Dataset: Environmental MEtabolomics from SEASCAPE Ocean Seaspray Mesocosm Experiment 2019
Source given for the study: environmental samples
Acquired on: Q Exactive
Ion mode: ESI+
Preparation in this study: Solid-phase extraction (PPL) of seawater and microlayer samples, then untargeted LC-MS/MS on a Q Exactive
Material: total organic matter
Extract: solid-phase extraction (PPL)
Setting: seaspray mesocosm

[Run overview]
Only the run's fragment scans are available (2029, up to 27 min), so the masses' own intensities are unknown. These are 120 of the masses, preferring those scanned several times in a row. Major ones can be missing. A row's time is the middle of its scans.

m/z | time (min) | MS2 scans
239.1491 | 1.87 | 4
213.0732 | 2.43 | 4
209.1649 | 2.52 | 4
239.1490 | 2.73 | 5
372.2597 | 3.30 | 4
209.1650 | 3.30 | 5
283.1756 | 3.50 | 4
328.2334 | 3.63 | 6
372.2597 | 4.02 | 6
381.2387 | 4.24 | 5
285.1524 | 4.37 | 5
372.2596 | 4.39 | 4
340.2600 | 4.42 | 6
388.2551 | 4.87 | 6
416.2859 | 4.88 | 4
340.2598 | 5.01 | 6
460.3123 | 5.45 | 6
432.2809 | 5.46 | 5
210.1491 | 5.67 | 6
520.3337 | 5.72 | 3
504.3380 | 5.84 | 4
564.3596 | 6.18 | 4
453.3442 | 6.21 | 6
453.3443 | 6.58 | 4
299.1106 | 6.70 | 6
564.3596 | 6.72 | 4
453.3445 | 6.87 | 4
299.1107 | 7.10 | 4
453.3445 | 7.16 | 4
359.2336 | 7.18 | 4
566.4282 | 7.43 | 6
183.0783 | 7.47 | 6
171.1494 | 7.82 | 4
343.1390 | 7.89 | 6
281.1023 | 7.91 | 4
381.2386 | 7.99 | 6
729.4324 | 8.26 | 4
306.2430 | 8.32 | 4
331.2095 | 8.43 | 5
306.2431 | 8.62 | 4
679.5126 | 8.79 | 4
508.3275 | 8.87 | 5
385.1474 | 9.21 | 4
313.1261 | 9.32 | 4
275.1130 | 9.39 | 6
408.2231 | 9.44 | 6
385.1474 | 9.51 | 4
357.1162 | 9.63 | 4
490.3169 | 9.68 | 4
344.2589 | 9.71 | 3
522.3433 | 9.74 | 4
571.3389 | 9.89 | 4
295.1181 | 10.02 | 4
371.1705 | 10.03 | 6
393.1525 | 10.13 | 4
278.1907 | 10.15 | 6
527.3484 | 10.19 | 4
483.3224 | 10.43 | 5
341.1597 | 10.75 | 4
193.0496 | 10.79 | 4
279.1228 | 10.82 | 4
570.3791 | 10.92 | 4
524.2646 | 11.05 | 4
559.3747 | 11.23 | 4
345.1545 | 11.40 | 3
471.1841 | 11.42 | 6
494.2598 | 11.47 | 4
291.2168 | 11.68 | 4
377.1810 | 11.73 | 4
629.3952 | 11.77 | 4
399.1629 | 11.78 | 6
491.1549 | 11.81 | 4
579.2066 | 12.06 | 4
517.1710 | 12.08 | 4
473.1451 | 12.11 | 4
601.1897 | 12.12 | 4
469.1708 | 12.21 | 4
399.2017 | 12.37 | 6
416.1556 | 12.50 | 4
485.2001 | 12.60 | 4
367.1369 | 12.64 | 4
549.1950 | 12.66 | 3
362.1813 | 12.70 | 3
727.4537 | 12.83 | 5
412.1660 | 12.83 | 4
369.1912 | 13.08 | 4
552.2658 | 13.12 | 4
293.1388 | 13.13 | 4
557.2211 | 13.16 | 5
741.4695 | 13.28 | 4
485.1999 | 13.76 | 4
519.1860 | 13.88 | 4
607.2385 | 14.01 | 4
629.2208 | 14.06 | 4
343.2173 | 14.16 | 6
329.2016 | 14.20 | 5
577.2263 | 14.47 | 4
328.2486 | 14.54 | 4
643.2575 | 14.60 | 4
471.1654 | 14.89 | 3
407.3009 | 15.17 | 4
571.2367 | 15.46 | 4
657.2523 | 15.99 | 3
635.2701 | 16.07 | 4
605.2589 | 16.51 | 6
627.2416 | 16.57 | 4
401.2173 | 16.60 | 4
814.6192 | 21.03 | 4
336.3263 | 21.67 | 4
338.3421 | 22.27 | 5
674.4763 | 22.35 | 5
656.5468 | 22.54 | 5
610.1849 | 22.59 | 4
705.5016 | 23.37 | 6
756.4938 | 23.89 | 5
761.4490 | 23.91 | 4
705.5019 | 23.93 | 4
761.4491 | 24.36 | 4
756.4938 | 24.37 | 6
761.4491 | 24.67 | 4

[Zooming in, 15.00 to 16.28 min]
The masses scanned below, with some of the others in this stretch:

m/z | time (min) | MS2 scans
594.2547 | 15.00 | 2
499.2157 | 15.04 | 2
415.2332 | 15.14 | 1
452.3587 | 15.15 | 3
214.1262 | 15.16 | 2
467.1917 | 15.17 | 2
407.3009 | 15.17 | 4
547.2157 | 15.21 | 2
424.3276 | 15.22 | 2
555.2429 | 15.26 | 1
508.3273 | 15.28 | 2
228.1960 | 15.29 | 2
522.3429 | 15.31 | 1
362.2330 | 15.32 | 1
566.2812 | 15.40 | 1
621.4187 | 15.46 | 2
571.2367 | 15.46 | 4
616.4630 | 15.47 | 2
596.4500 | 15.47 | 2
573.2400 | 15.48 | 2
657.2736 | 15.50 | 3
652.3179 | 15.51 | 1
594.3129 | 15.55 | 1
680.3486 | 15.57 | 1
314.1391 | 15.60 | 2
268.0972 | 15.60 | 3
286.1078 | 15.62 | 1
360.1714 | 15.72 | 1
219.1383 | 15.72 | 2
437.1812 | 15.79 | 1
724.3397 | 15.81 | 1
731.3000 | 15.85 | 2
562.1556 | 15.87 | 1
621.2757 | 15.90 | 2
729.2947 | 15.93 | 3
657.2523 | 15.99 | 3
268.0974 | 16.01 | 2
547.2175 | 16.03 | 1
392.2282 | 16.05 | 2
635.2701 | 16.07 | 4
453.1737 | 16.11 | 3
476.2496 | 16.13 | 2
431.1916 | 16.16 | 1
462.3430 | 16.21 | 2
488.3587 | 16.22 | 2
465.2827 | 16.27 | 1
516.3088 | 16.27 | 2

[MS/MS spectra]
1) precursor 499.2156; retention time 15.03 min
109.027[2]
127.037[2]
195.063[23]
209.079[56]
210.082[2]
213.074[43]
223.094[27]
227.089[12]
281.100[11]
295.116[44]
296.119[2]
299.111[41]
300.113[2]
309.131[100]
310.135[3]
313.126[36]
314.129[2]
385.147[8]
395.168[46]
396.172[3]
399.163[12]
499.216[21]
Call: Likely formula C22H36O11 ([M+Na]+, ion C22H36NaO11+).
Assigned peaks:
195.063: C8H12NaO4+
209.079: C9H14NaO4+
213.074: C8H14NaO5+
223.094: C10H16NaO4+
227.089: C9H16NaO5+
281.100: C12H18NaO6+
295.116: C13H20NaO6+
299.111: C12H20NaO7+
309.131: C14H22NaO6+
313.126: C13H22NaO7+
385.147: C16H26NaO9+
395.168: C18H28NaO8+
399.163: C17H28NaO9+
499.216: precursor

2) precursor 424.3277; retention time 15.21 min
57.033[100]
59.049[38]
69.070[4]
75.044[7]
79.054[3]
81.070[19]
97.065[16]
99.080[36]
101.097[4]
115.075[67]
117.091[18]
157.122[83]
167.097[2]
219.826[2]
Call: Tentatively C=CCOCC(C)OCC(C)OCC(C)OCC(C)OCC(C)OCC(C)O (C21H42O7, [M+NH4]+). Likely class: Organooxygen compounds.
Chance of each structure for C21H42O7 [M+NH4]+:
C=CCOCC(C)OCC(C)OCC(C)OCC(C)OCC(C)OCC(C)O 0.62
C=CCOC(C)COC(C)COC(C)COC(C)COC(C)COC(C)CO (in silico) 0.03
something else 0.35
Assigned peaks:
57.033: C3H5O+
59.049: C3H7O+
75.044: C3H7O2+
81.070: C6H9+
97.065: C6H9O+
99.080: C6H11O+
115.075: C6H11O2+
117.091: C6H13O2+
157.122: C9H17O2+

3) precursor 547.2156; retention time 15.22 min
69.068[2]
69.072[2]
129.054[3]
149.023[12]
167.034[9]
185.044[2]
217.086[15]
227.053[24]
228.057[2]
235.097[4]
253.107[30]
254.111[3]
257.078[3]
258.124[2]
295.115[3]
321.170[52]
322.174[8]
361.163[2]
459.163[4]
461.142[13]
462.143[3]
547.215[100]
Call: Likely formula C26H36O11 ([M+Na]+, ion C26H36NaO11+).
Assigned peaks:
129.054: C6H9O3+
149.023: C8H5O3+
167.034: C8H7O4+
217.086: C13H13O3+
227.053: C8H12NaO6+
235.097: C13H15O4+
253.107: C13H17O5+
257.078: C13H14NaO4+
295.115: C13H20NaO6+
321.170: C18H25O5+
459.163: C22H28NaO9+ loss of C4H8O2
461.142: C21H26NaO10+ loss of C5H10O
547.215: precursor

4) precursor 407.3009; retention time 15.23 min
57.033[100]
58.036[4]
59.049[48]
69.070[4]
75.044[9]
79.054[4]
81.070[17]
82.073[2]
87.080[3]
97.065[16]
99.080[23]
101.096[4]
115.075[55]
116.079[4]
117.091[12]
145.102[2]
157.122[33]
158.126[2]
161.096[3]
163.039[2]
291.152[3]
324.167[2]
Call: Elutes with scan 2, and the two masses fit one molecule, C21H42O7, as [M+NH4]+ there and [M+H]+ here. Tentatively C=CCOCC(C)OCC(C)OCC(C)OCC(C)OCC(C)OCC(C)O (C21H42O7, [M+H]+). Likely class: Organooxygen compounds.
Chance of each structure for C21H42O7 [M+H]+:
C=CCOCC(C)OCC(C)OCC(C)OCC(C)OCC(C)OCC(C)O 0.55
something else 0.45
Assigned peaks:
57.033: C3H5O+
59.049: C3H7O+
69.070: C5H9+
75.044: C3H7O2+
81.070: C6H9+
97.065: C6H9O+
99.080: C6H11O+
115.075: C6H11O2+
117.091: C6H13O2+
157.122: C9H17O2+

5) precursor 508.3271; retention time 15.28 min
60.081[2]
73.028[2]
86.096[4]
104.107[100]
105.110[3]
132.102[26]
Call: Likely CCC=CCC=CCC=CCC=CCC=CCC(=O)OCC(O)COC(OCC[N+](C)(C)C)C(=O)[O-] or a close isomer (C28H45NO7, [M+H]+).
Assigned peaks:
104.107: C5H14NO+
132.102: C6H14NO2+

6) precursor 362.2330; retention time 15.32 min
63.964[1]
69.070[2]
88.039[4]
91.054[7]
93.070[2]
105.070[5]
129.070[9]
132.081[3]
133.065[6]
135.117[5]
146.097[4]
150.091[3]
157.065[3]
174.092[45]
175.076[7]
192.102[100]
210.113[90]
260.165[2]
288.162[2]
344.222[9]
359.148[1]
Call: Likely formula C21H31NO4 ([M+H]+, ion C21H32NO4+).
Assigned peaks:
91.054: C7H7+
105.070: C8H9+
129.070: C10H9+
133.065: C9H9O+
135.117: C10H15+
174.092: C11H12NO+
175.076: C11H11O2+
192.102: C11H14NO2+
210.113: C11H16NO3+
344.222: C21H30NO3+ loss of H2O

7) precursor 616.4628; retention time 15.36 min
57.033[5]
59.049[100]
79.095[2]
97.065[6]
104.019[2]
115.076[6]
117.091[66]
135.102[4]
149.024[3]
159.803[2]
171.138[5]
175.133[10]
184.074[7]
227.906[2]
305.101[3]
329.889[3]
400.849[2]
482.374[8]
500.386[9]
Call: [M+NH4]+ of C30H62O11, probably PPG (10), CC(O)COC(C)COC(C)COC(C)COC(C)COC(C)COC(C)COC(C)COC(C)COC(C)CO. Likely class: Organooxygen compounds.
Chance of each structure for C30H62O11 [M+NH4]+:
PPG (10), CC(O)COC(C)COC(C)COC(C)COC(C)COC(C)COC(C)COC(C)COC(C)COC(C)CO 0.79
CC(O)COC(C)COC(C)COC(C)COC(C)COCC(C)OCC(C)OCC(C)OCC(C)OCC(C)O 0.06
something else 0.15
Assigned peaks:
57.033: C3H5O+
59.049: C3H7O+
97.065: C6H9O+
115.076: C6H11O2+
117.091: C6H13O2+
135.102: C6H15O3+
171.138: C10H19O2+
175.133: C9H19O3+

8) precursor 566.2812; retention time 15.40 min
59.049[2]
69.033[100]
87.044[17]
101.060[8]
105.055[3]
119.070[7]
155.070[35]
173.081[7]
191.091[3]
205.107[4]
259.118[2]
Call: Likely formula C25H40O13 ([M+NH4]+, ion C25H44NO13+). Likely class: Carboxylic acids and derivatives.
Chance of each structure for C25H40O13 [M+NH4]+:
COC(=O)CC(C)OC(=O)CC(C)OC(=O)CC(C)OC(=O)CC(C)OC(=O)CC(C)OC(=O)CC(C)O (in silico) 0.20
something else 0.80
Assigned peaks:
69.033: C4H5O+
87.044: C4H7O2+
101.060: C5H9O2+
119.070: C5H11O3+
155.070: C8H11O3+
173.081: C8H13O4+
205.107: C9H17O5+

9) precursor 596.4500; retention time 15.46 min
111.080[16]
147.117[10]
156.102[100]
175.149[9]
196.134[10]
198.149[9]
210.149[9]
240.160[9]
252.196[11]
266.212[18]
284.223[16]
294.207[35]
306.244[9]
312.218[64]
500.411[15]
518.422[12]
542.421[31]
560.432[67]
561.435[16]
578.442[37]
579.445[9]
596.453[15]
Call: Likely formula C34H61NO7 ([M+H]+, ion C34H62NO7+).
Assigned peaks:
111.080: C7H11O+
147.117: C11H15+
156.102: C8H14NO2+
175.149: C13H19+
196.134: C11H18NO2+
198.149: C11H20NO2+
210.149: C12H20NO2+
240.160: C13H22NO3+
252.196: C15H26NO2+
266.212: C16H28NO2+
284.223: C16H30NO3+
294.207: C17H28NO3+
306.244: C19H32NO2+
312.218: C17H30NO4+
500.411: C32H54NO3+
518.422: C32H56NO4+ loss of C2H6O3
542.421: C34H56NO4+ loss of 3 H2O
560.432: C34H58NO5+ loss of 2 H2O
578.442: C34H60NO6+ loss of H2O
596.453: precursor

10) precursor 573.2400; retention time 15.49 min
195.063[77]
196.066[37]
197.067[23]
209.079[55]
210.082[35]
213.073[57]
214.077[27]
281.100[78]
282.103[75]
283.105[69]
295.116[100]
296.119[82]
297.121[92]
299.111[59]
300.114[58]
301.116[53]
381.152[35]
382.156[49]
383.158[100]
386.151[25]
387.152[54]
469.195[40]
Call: Ranked ion formulas (unconfirmed): C31H38N2NaO5S+, score 0.10.

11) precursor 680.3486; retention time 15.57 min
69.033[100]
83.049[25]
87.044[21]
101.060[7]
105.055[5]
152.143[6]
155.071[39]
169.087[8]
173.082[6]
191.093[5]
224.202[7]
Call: Likely formula C31H50O15 ([M+NH4]+, ion C31H54NO15+). Likely class: Carboxylic acids and derivatives.
Assigned peaks:
69.033: C4H5O+
83.049: C5H7O+
87.044: C4H7O2+
101.060: C5H9O2+
105.055: C4H9O3+
152.143: C10H18N+
155.071: C8H11O3+
169.087: C9H13O3+
173.082: C8H13O4+

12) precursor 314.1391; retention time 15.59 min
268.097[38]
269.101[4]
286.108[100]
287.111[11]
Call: [M+H]+ of C18H19NO4, probably Coumarin 314, CCOC(=O)c1cc2cc3c4c(c2oc1=O)CCCN4CCC3. Likely class: Coumarins and derivatives.
Chance of each structure for C18H19NO4 [M+H]+:
Coumarin 314, CCOC(=O)c1cc2cc3c4c(c2oc1=O)CCCN4CCC3 0.86
something else 0.14
Assigned peaks:
268.097: C16H14NO3+ loss of C2H6O
286.108: C16H16NO4+ loss of C2H4

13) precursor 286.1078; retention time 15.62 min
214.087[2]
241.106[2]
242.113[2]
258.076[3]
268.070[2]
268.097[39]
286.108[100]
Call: The ion is C16H16NO4+. Likely class: Coumarins and derivatives.
Assigned peaks:
214.087: C13H12NO2+ loss of C3H4O2
258.076: C14H12NO4+ loss of C2H4
268.097: C16H14NO3+ loss of H2O
286.108: precursor

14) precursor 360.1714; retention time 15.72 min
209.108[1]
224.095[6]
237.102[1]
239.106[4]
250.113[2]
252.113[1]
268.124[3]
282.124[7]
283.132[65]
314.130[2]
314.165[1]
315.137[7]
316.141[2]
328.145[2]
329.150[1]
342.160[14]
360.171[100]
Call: Ion formula probably C22H22N3O2+.
Assigned peaks:
282.124: C16H16N3O2+ loss of C6H6
283.132: C16H17N3O2+•
315.137: C20H17N3O+•
342.160: C22H20N3O+ loss of H2O
360.171: precursor

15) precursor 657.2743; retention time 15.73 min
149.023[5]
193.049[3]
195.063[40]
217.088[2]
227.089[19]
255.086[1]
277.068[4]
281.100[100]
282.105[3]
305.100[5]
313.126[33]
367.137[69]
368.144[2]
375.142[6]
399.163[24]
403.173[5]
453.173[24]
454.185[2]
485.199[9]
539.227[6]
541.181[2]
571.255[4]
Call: Likely formula C29H46O15 ([M+Na]+, ion C29H46NaO15+). Likely class: Carboxylic acids and derivatives. A better scan would help confirm this.
Chance of each structure for C29H46O15 [M+Na]+:
COC(=O)CC(C)OC(=O)CC(C)OC(=O)CC(C)OC(=O)CC(C)OC(=O)CC(C)OC(=O)CC(C)OC(=O)CC(C)O (in silico) 0.15
something else 0.85
Assigned peaks:
149.023: C8H5O3+
195.063: C8H12NaO4+
227.089: C9H16NaO5+
277.068: C12H14NaO6+
281.100: C12H18NaO6+
305.100: C14H18NaO6+
313.126: C13H22NaO7+
367.137: C16H24NaO8+
375.142: C18H24NaO7+
399.163: C17H28NaO9+
403.173: C20H28NaO7+
453.173: C20H30NaO10+
485.199: C21H34NaO11+

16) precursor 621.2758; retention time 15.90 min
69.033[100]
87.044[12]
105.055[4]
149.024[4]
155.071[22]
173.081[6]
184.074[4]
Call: Tentatively CC(O)CC(=O)OC(C)CC(=O)OC(C)CC(=O)OC(C)CC(=O)OC(C)CC(=O)OC(C)CC(=O)OC(C)CC(=O)O or a related isomer (C28H44O15, [M+H]+). Likely class: Carboxylic acids and derivatives.
Chance of each structure for C28H44O15 [M+H]+:
CC(O)CC(=O)OC(C)CC(=O)OC(C)CC(=O)OC(C)CC(=O)OC(C)CC(=O)OC(C)CC(=O)OC(C)CC(=O)O 0.44
something else 0.56
Assigned peaks:
69.033: C4H5O+
87.044: C4H7O2+
105.055: C4H9O3+
155.071: C8H11O3+
173.081: C8H13O4+

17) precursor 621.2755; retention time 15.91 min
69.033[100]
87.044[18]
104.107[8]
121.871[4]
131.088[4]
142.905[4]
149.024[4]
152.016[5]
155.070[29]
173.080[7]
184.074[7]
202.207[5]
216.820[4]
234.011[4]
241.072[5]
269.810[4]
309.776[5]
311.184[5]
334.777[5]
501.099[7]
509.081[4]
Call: [M+H]+ of C28H44O15, probably CC(O)CC(=O)OC(C)CC(=O)OC(C)CC(=O)OC(C)CC(=O)OC(C)CC(=O)OC(C)CC(=O)OC(C)CC(=O)O. Likely class: Carboxylic acids and derivatives. A better scan would help confirm this.
Chance of each structure for C28H44O15 [M+H]+:
CC(O)CC(=O)OC(C)CC(=O)OC(C)CC(=O)OC(C)CC(=O)OC(C)CC(=O)OC(C)CC(=O)OC(C)CC(=O)O 0.70
something else 0.30
Assigned peaks:
69.033: C4H5O+
87.044: C4H7O2+
149.024: C8H5O3+
155.070: C8H11O3+
173.080: C8H13O4+
241.072: C11H13O6+

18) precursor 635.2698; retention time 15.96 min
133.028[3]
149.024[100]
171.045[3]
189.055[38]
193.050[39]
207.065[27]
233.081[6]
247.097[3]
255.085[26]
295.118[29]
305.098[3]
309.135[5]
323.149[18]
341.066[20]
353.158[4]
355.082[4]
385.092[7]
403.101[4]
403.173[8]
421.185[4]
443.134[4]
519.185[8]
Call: Likely formula C32H42O13 ([M+H]+, ion C32H43O13+). Another ion of the same compound would help confirm this.
Assigned peaks:
149.024: C8H5O3+
189.055: C11H9O3+
193.050: C10H9O4+
207.065: C11H11O4+
233.081: C13H13O4+
295.118: C15H19O6+
309.135: C16H21O6+
323.149: C17H23O6+
341.066: C18H13O7+
385.092: C20H17O8+

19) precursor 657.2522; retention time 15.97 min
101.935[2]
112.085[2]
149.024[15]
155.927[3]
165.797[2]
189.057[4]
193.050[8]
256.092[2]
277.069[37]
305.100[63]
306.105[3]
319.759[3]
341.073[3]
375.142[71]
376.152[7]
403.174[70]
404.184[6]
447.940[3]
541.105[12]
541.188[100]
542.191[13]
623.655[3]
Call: Elutes with scan 18, and the two masses fit one molecule, C32H42O13, as [M+H]+ there and [M+Na]+ here. The ion is then C32H42NaO13+.
Assigned peaks:
149.024: C8H5O3+
193.050: C10H9O4+
277.069: C12H14NaO6+
305.100: C14H18NaO6+
375.142: C18H24NaO7+
403.174: C20H28NaO7+

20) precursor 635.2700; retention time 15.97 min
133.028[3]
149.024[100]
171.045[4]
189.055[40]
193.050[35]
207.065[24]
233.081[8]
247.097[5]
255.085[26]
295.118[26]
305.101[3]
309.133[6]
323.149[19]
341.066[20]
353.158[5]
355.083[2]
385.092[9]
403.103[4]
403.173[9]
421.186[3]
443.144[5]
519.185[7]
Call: Likely formula C32H42O13 ([M+H]+, ion C32H43O13+). Another ion of the same compound would help confirm this.
Assigned peaks:
149.024: C8H5O3+
189.055: C11H9O3+
193.050: C10H9O4+
207.065: C11H11O4+
233.081: C13H13O4+
247.097: C14H15O4+
295.118: C15H19O6+
309.133: C16H21O6+
323.149: C17H23O6+
341.066: C18H13O7+
385.092: C20H17O8+
519.185: C26H31O11+

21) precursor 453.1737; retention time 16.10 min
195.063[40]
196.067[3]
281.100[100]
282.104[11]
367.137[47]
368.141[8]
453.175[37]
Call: Tentatively CC1CC(=O)OC(C)CC(=O)OC(C)CC(=O)OC(C)CC(=O)OC(C)CC(=O)O1 (C20H30O10, [M+Na]+). Likely class: Carboxylic acids and derivatives.
Chance of each structure for C20H30O10 [M+Na]+:
CC1CC(=O)OC(C)CC(=O)OC(C)CC(=O)OC(C)CC(=O)OC(C)CC(=O)O1 0.51
CCC1OC(=O)C(CC)OC(=O)C(CC)OC(=O)C(CC)OC(=O)C(CC)OC1=O 0.04
something else 0.45
Assigned peaks:
195.063: C8H12NaO4+
281.100: C12H18NaO6+
367.137: C16H24NaO8+ loss of C4H6O2
453.175: precursor

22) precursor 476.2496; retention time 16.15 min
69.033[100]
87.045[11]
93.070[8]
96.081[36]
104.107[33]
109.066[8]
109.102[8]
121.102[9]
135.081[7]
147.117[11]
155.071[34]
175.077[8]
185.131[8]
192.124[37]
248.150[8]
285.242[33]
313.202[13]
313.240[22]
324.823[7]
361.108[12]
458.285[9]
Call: Ranked ion formulas (unconfirmed): C22H38NO10+, score 0.82. Under C22H38NO10+: fragment formulas: 313.202 C17H29O5+, 285.242 C17H33O3+, 248.150 C11H22NO5+, 192.124 C8H18NO4+, 155.071 C8H11O3+, 147.117 C11H15+, 135.081 C9H11O+, 121.102 C9H13+, 109.102 C8H13+, 109.066 C7H9O+, 93.070 C7H9+, 87.045 C4H7O2+, 69.033 C4H5O+.

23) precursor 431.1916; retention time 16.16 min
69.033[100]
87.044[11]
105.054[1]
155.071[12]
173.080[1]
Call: Comes out with scan 21, and the two masses fit one molecule, C20H30O10, as [M+Na]+ there and [M+H]+ here. So this ion is probably C20H31O10+.
Assigned peaks:
69.033: C4H5O+
87.044: C4H7O2+
155.071: C8H11O3+

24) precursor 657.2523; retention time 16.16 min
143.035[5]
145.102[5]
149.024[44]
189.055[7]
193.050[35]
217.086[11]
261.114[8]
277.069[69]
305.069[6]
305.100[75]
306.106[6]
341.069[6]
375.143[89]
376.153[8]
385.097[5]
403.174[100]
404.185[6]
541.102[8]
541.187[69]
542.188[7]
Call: This mass peaks at the same time as that of scan 18, and together they fit one molecule, C32H42O13, as [M+H]+ there and [M+Na]+ here. So this ion is probably C32H42NaO13+.
Assigned peaks:
143.035: C6H7O4+
145.102: C11H13+
149.024: C8H5O3+
189.055: C11H9O3+
193.050: C10H9O4+
217.086: C13H13O3+
277.069: C12H14NaO6+
305.100: C14H18NaO6+
341.069: C9H18NaO12+
375.143: C18H24NaO7+
385.097: C13H21O13+
403.174: C20H28NaO7+

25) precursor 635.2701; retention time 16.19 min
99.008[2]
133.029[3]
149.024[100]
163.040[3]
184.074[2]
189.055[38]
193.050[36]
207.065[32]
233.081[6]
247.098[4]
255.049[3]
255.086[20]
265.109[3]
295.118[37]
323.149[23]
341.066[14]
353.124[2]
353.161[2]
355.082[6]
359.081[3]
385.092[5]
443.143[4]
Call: Likely formula C32H42O13 ([M+H]+, ion C32H43O13+). Another ion of the same compound would help confirm this.
Assigned peaks:
149.024: C8H5O3+
189.055: C11H9O3+
193.050: C10H9O4+
207.065: C11H11O4+
233.081: C13H13O4+
255.086: C12H15O6+
295.118: C15H19O6+
323.149: C17H23O6+
341.066: C18H13O7+
355.082: C19H15O7+
385.092: C20H17O8+

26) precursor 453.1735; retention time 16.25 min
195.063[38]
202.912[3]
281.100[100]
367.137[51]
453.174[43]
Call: Tentatively CC1CC(=O)OC(C)CC(=O)OC(C)CC(=O)OC(C)CC(=O)OC(C)CC(=O)O1 (C20H30O10, [M+Na]+). Likely class: Carboxylic acids and derivatives.
Chance of each structure for C20H30O10 [M+Na]+:
CC1CC(=O)OC(C)CC(=O)OC(C)CC(=O)OC(C)CC(=O)OC(C)CC(=O)O1 0.51
CCC1OC(=O)C(CC)OC(=O)C(CC)OC(=O)C(CC)OC(=O)C(CC)OC1=O 0.04
something else 0.45
Assigned peaks:
195.063: C8H12NaO4+
281.100: C12H18NaO6+
367.137: C16H24NaO8+ loss of C4H6O2
453.174: precursor

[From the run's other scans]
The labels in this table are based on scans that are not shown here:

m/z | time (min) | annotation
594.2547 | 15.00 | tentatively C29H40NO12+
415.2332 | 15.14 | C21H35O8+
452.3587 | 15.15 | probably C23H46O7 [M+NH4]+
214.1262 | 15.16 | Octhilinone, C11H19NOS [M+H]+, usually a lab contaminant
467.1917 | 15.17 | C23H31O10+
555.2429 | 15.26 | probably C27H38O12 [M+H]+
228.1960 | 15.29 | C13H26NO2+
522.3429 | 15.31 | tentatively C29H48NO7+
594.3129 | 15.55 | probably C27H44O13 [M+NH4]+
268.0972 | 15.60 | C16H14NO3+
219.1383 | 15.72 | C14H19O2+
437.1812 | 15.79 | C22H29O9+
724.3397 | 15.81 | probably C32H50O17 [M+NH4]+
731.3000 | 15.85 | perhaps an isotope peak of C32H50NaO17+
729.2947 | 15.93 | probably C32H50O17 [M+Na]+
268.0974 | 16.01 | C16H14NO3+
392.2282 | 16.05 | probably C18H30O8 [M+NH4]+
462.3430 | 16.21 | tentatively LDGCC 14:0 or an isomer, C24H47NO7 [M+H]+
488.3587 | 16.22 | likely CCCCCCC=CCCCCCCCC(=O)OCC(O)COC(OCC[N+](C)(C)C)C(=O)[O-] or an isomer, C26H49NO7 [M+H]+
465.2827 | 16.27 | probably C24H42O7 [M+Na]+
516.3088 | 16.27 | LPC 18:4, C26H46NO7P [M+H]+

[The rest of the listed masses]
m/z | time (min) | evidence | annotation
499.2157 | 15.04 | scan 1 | probably C22H36O11 [M+Na]+
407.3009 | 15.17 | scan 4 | tentatively C=CCOCC(C)OCC(C)OCC(C)OCC(C)OCC(C)OCC(C)O, C21H42O7 [M+H]+, usually a lab contaminant
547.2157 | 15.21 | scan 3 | probably C26H36O11 [M+Na]+
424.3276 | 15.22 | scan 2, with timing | probably [M+NH4]+ of the molecule that gives 407.3009 (tentatively C=CCOCC(C)OCC(C)OCC(C)OCC(C)OCC(C)OCC(C)O), usually a lab contaminant
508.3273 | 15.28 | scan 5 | likely CCC=CCC=CCC=CCC=CCC=CCC(=O)OCC(O)COC(OCC[N+](C)(C)C)C(=O)[O-] or an isomer, C28H45NO7 [M+H]+
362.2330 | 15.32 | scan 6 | probably C21H31NO4 [M+H]+
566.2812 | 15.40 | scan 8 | probably C25H40O13 [M+NH4]+
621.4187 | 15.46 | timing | probably [M+Na]+ of the molecule that gives 616.4630 (likely PPG (10)), usually a lab contaminant
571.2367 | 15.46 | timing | probably [M+Na]+ of the molecule that gives 566.2812 (C25H40O13)
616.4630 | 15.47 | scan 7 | likely PPG (10), C30H62O11 [M+NH4]+, usually a lab contaminant
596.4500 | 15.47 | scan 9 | probably C34H61NO7 [M+H]+
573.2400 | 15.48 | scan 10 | unknown
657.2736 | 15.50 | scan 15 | probably C29H46O15 [M+Na]+
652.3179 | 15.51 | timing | probably [M+NH4]+ of the molecule that gives 657.2736 (C29H46O15)
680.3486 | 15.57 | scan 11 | probably C31H50O15 [M+NH4]+
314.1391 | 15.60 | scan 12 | likely Coumarin 314, C18H19NO4 [M+H]+, usually a lab contaminant
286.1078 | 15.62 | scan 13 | C16H16NO4+
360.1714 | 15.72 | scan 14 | tentatively C22H22N3O2+
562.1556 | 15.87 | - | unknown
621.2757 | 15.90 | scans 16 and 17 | likely CC(O)CC(=O)OC(C)CC(=O)OC(C)CC(=O)OC(C)CC(=O)OC(C)CC(=O)OC(C)CC(=O)OC(C)CC(=O)O, C28H44O15 [M+H]+, usually a lab contaminant
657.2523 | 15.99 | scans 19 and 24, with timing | probably [M+Na]+ of the molecule that gives 635.2701 (C32H42O13)
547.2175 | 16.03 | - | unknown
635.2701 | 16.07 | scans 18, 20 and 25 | probably C32H42O13 [M+H]+
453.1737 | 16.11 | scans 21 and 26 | tentatively CC1CC(=O)OC(C)CC(=O)OC(C)CC(=O)OC(C)CC(=O)OC(C)CC(=O)O1, C20H30O10 [M+Na]+, usually a lab contaminant
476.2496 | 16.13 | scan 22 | unknown
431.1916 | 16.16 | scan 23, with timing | probably [M+H]+ of the molecule that gives 453.1737 (C20H30O10), usually a lab contaminant

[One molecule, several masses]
- At 15.17 min, 2 masses probably come from one molecule, tentatively C=CCOCC(C)OCC(C)OCC(C)OCC(C)OCC(C)OCC(C)O (C21H42O7), usually a lab contaminant: 407.3009 [M+H]+ and 424.3276 [M+NH4]+.
- At 15.40 min, 2 masses probably come from one molecule, C25H40O13: 566.2812 [M+NH4]+ and 571.2367 [M+Na]+.
- At 15.47 min, 2 masses probably come from one molecule, likely PPG (10) (C30H62O11), usually a lab contaminant: 616.4630 [M+NH4]+ and 621.4187 [M+Na]+.
- At 15.50 min, 2 masses probably come from one molecule, C29H46O15: 657.2736 [M+Na]+ and 652.3179 [M+NH4]+.
- At 16.07 min, 2 masses probably come from one molecule, C32H42O13: 635.2701 [M+H]+ and 657.2523 [M+Na]+.
- At 16.11 min, 2 masses probably come from one molecule, tentatively CC1CC(=O)OC(C)CC(=O)OC(C)CC(=O)OC(C)CC(=O)OC(C)CC(=O)O1 (C20H30O10), usually a lab contaminant: 453.1737 [M+Na]+ and 431.1916 [M+H]+.